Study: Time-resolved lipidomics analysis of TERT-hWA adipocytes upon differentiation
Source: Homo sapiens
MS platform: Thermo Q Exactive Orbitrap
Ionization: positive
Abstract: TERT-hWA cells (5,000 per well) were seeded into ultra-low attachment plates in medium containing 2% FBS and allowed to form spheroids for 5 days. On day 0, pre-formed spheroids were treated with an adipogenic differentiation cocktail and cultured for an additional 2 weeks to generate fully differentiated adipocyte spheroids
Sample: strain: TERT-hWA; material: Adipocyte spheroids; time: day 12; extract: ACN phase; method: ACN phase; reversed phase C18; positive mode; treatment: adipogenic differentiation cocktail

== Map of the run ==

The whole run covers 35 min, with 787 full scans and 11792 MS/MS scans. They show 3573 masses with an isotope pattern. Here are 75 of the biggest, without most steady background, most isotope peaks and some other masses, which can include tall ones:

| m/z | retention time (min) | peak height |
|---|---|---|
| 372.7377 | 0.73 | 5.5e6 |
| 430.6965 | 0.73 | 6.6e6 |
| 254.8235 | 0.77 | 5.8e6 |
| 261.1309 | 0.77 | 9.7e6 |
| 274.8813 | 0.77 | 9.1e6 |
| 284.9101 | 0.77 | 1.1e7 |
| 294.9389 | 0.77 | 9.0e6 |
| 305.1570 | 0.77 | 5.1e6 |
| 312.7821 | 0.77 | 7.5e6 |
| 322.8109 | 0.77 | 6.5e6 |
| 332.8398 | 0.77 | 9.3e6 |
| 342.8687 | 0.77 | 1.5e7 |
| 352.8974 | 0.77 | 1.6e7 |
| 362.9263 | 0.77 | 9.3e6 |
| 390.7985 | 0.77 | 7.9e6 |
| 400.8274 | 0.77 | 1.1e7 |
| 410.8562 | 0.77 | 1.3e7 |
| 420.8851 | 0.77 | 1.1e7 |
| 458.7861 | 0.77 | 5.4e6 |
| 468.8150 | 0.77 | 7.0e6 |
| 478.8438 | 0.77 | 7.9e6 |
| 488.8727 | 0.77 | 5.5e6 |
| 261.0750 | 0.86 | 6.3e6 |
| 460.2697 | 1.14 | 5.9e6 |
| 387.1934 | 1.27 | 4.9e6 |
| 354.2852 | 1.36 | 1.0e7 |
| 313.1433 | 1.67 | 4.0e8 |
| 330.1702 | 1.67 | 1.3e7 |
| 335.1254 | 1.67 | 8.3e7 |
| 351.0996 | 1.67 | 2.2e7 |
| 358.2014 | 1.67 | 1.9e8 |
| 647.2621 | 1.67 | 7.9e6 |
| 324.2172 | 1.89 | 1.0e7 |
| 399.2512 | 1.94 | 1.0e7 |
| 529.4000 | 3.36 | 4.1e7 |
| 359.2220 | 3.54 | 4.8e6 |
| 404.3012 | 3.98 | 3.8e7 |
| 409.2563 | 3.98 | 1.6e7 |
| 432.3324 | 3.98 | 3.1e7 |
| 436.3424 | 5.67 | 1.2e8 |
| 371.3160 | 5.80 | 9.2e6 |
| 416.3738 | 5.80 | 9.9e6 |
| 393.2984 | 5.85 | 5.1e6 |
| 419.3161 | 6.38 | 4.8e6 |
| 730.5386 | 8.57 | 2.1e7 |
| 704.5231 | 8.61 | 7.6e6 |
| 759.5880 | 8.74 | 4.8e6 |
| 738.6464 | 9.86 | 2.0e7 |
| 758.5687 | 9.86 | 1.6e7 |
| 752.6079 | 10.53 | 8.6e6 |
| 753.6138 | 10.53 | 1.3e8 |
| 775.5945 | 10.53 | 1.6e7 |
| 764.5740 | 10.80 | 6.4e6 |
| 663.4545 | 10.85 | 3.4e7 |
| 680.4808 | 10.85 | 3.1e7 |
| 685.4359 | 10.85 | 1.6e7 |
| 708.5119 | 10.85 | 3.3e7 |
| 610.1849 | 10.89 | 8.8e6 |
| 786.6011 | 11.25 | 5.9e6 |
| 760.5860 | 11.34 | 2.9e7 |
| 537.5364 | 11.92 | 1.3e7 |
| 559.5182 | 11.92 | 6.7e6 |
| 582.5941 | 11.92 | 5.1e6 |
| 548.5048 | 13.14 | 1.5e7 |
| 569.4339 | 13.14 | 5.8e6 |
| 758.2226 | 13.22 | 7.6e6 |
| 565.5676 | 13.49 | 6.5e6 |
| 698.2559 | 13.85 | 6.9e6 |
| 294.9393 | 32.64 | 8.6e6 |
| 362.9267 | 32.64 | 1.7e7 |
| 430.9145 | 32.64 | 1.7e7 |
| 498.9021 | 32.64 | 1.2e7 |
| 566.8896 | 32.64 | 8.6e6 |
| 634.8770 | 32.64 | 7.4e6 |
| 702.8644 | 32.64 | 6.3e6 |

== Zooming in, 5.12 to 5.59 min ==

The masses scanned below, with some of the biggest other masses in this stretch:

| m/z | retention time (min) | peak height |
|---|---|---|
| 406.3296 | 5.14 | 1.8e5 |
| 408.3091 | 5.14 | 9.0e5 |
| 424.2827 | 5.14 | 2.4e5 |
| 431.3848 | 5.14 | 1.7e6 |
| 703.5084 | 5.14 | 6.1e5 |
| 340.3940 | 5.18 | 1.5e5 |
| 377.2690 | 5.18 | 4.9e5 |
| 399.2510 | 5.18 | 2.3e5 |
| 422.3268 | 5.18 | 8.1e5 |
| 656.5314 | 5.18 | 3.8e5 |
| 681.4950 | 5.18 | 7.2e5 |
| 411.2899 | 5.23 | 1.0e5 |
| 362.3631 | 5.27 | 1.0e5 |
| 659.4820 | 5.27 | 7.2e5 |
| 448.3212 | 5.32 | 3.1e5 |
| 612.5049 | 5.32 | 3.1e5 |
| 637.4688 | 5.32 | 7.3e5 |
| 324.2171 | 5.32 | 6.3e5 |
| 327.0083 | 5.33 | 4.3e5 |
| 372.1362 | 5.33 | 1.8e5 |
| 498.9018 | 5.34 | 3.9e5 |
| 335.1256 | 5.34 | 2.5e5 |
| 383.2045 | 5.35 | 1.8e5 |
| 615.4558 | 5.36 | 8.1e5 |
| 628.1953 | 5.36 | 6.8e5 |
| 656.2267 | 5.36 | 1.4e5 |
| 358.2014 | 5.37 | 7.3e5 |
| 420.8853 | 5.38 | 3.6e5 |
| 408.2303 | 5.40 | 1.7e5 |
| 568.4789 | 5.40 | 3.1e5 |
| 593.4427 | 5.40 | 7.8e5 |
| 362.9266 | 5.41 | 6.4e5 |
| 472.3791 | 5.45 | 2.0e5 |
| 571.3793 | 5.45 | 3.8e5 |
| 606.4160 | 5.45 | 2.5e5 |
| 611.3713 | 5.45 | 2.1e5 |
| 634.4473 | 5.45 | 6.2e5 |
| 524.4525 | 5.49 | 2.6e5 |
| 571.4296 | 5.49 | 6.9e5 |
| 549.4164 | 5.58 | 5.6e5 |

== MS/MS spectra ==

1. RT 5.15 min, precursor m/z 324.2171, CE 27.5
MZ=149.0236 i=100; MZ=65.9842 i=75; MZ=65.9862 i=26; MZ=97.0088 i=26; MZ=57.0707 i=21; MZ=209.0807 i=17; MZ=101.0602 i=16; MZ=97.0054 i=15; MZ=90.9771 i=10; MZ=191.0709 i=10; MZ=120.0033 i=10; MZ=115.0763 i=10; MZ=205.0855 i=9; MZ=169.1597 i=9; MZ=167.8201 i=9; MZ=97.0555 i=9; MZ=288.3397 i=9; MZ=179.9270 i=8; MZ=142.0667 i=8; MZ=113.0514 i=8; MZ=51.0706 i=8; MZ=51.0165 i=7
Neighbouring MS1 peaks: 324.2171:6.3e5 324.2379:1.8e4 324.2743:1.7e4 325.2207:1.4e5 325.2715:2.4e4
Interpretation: Ion formula C18H30NO4+; adduct and structure open. This scan alone may not settle the call.

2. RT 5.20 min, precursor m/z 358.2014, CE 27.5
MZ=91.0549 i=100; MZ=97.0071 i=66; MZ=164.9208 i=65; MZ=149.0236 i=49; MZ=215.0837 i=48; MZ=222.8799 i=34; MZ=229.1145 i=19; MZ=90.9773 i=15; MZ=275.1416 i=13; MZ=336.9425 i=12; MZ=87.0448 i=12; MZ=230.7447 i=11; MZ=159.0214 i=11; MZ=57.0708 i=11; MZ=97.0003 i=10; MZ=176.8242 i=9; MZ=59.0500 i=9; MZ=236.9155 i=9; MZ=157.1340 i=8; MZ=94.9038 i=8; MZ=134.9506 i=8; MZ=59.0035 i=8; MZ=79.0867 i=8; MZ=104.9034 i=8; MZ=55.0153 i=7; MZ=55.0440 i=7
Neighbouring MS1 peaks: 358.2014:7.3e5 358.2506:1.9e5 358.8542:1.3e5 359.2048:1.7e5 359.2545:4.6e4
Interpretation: Low-mass fragments fit 157.1340 C8H17N2O+, 91.0549 C7H7+, 87.0448 C4H7O2+. Commonly read as 91.0549 (benzyl or tropylium), though other structures fit. Formula: undetermined. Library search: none.

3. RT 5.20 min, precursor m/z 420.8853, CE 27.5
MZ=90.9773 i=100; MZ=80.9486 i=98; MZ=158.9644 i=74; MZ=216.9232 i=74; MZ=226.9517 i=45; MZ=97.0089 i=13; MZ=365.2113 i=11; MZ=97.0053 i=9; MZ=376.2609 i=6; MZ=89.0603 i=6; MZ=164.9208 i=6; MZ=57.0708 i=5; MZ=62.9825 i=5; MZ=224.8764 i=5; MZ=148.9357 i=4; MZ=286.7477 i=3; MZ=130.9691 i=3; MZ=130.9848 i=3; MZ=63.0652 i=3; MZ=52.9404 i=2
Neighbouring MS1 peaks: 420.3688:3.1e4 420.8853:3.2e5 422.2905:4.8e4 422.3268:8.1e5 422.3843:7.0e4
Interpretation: Likely inorganic or metal-containing ion.

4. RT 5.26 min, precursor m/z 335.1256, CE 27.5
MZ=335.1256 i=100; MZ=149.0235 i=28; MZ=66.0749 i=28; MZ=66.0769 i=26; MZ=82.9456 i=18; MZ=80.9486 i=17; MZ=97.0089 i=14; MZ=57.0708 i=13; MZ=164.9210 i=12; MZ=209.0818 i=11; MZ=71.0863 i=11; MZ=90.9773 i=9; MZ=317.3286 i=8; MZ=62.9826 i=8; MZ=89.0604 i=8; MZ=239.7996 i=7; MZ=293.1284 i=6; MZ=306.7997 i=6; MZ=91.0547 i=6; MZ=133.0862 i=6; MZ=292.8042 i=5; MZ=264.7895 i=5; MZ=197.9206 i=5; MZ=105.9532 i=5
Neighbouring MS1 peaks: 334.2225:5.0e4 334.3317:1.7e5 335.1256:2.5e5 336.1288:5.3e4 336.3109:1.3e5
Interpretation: Ion formula C19H20NaO4+; adduct and structure open. Another ion of the same compound would help confirm this.

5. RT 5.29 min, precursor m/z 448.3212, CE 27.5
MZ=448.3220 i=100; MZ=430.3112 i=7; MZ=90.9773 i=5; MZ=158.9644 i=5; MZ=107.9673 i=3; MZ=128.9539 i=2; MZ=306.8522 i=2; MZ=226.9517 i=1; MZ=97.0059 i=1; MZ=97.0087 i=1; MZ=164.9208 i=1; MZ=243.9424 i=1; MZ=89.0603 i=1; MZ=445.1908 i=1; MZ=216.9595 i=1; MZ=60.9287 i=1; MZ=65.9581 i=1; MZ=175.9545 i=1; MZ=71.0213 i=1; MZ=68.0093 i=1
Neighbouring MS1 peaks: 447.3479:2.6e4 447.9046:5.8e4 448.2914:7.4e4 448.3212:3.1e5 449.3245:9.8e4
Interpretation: Mass differences fit H2O to 430.3112. Low-mass fragments fit 89.0603 C4H9O2+. Formula: undetermined. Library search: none.

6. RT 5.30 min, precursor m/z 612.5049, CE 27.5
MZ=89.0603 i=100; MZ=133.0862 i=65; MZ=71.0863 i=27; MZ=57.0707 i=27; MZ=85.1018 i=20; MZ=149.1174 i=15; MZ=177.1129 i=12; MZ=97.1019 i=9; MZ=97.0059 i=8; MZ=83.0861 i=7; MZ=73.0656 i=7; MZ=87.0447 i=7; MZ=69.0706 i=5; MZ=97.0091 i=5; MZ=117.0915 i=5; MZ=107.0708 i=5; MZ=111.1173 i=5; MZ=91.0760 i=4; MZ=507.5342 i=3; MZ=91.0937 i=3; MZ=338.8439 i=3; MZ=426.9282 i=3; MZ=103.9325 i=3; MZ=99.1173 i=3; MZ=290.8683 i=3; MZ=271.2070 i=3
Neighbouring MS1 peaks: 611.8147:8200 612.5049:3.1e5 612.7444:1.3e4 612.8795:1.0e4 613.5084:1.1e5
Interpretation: Tentatively CCCCCCCCCCCCOCCOCCOCCOCCOCCOCCOCCOCCOCCCC or a related isomer (C32H66O9, [M+NH4]+). Class: Organooxygen compounds.
Fragment ions:
- 57.0707 = C4H9+
- 69.0706 = C5H9+
- 71.0863 = C5H11+
- 73.0656 = C4H9O+
- 83.0861 = C6H11+
- 85.1018 = C6H13+
- 87.0447 = C4H7O2+
- 97.1019 = C7H13+
- 107.0708 = C4H11O3+
- 111.1173 = C8H15+
- 117.0915 = C6H13O2+
- 149.1174 = C7H17O3+

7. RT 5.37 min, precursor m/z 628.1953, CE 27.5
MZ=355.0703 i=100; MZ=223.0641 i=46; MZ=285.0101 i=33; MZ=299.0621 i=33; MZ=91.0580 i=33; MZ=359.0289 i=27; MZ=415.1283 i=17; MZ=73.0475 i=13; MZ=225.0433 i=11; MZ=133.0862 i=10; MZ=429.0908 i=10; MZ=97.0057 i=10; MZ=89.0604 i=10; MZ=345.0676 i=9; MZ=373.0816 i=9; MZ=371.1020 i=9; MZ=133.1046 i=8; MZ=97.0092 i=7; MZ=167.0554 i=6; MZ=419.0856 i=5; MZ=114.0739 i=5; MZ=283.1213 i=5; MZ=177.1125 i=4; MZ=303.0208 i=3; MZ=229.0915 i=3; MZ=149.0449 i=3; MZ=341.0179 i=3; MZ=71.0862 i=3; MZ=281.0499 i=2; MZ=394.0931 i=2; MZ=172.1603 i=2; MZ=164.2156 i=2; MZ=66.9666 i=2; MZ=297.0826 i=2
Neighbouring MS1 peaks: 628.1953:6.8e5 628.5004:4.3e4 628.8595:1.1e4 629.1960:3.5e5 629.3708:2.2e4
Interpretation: Likely siloxane background ion.

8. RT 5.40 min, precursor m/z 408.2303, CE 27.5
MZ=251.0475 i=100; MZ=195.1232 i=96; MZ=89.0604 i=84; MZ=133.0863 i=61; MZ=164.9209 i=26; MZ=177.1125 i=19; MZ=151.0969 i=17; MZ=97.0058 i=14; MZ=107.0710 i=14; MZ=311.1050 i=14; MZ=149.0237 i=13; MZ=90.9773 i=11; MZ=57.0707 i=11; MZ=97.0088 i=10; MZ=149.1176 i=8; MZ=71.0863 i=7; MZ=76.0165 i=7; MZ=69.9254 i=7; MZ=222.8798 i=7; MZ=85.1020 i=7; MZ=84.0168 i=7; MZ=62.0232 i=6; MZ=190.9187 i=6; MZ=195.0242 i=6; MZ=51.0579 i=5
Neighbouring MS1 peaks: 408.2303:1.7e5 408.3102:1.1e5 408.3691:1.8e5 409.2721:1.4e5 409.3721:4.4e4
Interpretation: Low-mass fragments fit 151.0969 C6H15O4+, 149.1176 C7H17O3+, 133.0863 C6H13O3+, 107.0710 C4H11O3+, 89.0604 C4H9O2+. Commonly read as 133.0863 (polyethylene glycol unit), 89.0604 (polyethylene glycol unit), though other structures fit. Formula: undetermined. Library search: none. The spectrum may be mixed.

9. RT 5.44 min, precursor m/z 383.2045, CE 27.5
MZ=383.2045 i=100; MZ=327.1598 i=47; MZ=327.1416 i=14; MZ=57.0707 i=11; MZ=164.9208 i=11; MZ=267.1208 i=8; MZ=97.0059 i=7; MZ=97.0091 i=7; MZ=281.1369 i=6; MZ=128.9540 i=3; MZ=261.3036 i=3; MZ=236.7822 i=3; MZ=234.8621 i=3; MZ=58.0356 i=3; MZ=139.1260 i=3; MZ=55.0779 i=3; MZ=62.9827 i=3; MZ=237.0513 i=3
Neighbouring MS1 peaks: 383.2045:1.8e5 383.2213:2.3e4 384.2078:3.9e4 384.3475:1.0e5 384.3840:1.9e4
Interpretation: Ion formula C18H32NaO7+; adduct and structure open.

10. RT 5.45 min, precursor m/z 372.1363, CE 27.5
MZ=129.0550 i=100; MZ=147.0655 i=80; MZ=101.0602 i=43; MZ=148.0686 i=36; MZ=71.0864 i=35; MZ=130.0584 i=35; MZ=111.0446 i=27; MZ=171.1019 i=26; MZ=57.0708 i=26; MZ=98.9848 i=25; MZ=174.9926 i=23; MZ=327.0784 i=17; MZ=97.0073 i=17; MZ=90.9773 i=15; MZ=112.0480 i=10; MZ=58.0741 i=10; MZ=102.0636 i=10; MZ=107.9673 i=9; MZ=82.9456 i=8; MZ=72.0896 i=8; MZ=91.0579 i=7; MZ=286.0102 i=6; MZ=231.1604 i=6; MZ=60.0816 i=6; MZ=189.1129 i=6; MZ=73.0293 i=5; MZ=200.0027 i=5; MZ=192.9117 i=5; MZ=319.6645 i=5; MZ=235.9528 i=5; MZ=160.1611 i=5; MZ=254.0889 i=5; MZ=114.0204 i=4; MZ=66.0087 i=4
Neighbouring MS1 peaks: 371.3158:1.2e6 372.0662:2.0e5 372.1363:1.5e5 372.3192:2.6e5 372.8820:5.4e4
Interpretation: Low-mass fragments fit 171.1019 C9H15O3+, 147.0655 C6H11O4+, 129.0550 C6H9O3+, 111.0446 C6H7O2+, 101.0602 C5H9O2+. Formula: undetermined. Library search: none. The spectrum may be mixed.

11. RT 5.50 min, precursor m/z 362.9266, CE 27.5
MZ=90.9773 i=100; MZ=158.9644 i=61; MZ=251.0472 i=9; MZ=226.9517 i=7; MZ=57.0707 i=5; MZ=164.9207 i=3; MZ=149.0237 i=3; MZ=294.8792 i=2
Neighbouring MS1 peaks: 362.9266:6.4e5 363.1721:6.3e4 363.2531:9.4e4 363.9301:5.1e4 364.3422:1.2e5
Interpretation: Likely salt cluster ion.

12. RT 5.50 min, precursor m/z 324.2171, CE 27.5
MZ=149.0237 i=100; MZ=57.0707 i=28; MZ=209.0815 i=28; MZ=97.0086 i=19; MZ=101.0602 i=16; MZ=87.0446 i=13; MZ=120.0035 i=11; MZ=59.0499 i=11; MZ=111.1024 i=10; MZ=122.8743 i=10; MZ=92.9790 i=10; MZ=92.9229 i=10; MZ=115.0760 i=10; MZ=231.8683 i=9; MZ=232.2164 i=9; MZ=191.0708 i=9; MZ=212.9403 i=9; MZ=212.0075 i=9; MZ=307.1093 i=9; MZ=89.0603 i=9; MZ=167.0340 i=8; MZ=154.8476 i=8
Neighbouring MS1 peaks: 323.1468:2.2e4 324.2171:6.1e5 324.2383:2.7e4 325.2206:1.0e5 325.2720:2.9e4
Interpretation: C18H30NO4+; most likely C18H26O4 as [M+NH4]+. No structure assigned. Class: Benzene and substituted derivatives. This scan alone may not settle the call.
Fragment ions:
- 57.0707 = C4H9+
- 59.0499 = C3H7O+
- 87.0446 = C4H7O2+
- 101.0602 = C5H9O2+
- 115.0760 = C6H11O2+
- 149.0237 = C8H5O3+
- 167.0340 = C8H7O4+
- 209.0815 = C11H13O4+

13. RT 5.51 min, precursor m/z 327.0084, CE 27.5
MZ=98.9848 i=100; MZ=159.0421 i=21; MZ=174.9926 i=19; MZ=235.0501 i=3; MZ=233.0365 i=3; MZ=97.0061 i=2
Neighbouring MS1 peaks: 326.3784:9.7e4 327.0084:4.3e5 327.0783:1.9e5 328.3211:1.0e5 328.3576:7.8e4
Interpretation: Ion formula probably C9H19Cl3O4P+.

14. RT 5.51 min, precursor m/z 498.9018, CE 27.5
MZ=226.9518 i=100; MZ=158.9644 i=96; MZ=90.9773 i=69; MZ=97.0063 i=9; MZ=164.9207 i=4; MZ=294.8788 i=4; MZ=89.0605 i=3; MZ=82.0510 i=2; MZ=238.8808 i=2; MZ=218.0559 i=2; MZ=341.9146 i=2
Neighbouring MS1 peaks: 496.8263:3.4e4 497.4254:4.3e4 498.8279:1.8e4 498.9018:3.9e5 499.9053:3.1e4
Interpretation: Likely salt cluster ion.

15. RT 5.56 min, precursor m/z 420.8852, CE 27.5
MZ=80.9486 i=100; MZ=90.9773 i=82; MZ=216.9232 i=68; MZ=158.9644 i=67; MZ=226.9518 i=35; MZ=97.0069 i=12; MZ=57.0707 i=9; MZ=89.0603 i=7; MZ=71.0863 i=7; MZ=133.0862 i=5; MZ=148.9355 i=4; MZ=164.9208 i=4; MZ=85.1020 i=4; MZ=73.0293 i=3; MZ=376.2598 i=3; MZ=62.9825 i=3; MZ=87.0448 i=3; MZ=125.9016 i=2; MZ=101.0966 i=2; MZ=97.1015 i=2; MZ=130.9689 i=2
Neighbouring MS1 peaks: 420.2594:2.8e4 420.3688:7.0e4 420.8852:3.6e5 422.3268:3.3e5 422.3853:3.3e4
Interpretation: Likely inorganic or metal-containing ion.

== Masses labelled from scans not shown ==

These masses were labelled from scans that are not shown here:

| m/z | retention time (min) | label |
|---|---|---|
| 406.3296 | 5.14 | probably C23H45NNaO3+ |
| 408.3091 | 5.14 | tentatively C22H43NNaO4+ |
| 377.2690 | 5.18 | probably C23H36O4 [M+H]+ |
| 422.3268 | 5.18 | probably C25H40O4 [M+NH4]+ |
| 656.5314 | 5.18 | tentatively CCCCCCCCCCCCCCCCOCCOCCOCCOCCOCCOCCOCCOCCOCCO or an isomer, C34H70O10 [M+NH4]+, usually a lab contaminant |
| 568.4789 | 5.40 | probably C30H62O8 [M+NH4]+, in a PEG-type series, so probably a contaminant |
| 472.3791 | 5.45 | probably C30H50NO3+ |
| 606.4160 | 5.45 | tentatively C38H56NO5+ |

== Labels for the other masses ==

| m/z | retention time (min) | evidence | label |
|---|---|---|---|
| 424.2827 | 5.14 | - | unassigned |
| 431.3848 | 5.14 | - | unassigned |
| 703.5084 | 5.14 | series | likely an ethoxylated polymer, one of a series with steps of C2H4O |
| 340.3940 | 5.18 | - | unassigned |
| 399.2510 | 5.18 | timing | probably [M+Na]+ of the molecule that gives 377.2690 (C23H36O4) |
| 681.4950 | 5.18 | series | likely an ethoxylated polymer, one of a series with steps of C2H4O |
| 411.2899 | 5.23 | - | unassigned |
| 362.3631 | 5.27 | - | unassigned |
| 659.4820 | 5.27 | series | likely an ethoxylated polymer, one of a series with steps of C2H4O |
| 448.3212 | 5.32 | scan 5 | unassigned |
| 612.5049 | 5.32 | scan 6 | tentatively CCCCCCCCCCCCOCCOCCOCCOCCOCCOCCOCCOCCOCCCC or an isomer, C32H66O9 [M+NH4]+, usually a lab contaminant |
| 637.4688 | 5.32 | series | likely an ethoxylated polymer, one of a series with steps of C2H4O |
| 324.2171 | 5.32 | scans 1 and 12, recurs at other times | probably C18H26O4 [M+NH4]+ (perhaps background, or a peak's tail) |
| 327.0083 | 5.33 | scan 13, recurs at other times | tentatively C9H19Cl3O4P+ (perhaps background, or a peak's tail) |
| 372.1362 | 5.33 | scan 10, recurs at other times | unassigned (perhaps background, or a peak's tail) |
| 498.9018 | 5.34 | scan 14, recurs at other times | probably a salt cluster ion (perhaps background, or a peak's tail) |
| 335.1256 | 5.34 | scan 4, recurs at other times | probably C19H20NaO4+ (perhaps background, or a peak's tail) |
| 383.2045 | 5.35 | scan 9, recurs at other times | probably C18H32NaO7+ (perhaps background, or a peak's tail) |
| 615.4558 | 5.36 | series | likely an ethoxylated polymer, one of a series with steps of C2H4O |
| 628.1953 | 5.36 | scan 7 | probably a siloxane background ion |
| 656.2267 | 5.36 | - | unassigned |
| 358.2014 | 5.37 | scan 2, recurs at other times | unassigned (perhaps background, or a peak's tail) |
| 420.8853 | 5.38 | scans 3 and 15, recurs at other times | probably an inorganic or metal-containing ion (perhaps background, or a peak's tail) |
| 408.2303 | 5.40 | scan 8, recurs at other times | unassigned (perhaps background, or a peak's tail) |
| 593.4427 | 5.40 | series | likely an ethoxylated polymer, one of a series with steps of C2H4O |
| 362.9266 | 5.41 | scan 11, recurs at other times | probably a salt cluster ion (perhaps background, or a peak's tail) |
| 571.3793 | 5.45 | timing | probably [M+H-H2O]+ of the molecule that gives 606.4160 (tentatively C38H52O5) |
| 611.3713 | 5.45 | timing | probably [M+Na]+ of the molecule that gives 606.4160 (tentatively C38H52O5) |
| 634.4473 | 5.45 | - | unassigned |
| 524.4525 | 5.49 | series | likely an ethoxylated polymer, one of a series with steps of C2H4O |
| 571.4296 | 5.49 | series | likely an ethoxylated polymer, one of a series with steps of C2H4O |
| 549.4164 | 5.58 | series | likely an ethoxylated polymer, one of a series with steps of C2H4O |

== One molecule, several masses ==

- At 5.18 min, 2 masses probably come from one molecule, C23H36O4: 377.2690 [M+H]+ and 399.2510 [M+Na]+.
- At 5.45 min, 3 masses probably come from one molecule, C38H52O5: 606.4160 [M+NH4]+, 611.3713 [M+Na]+ and 571.3793 [M+H-H2O]+.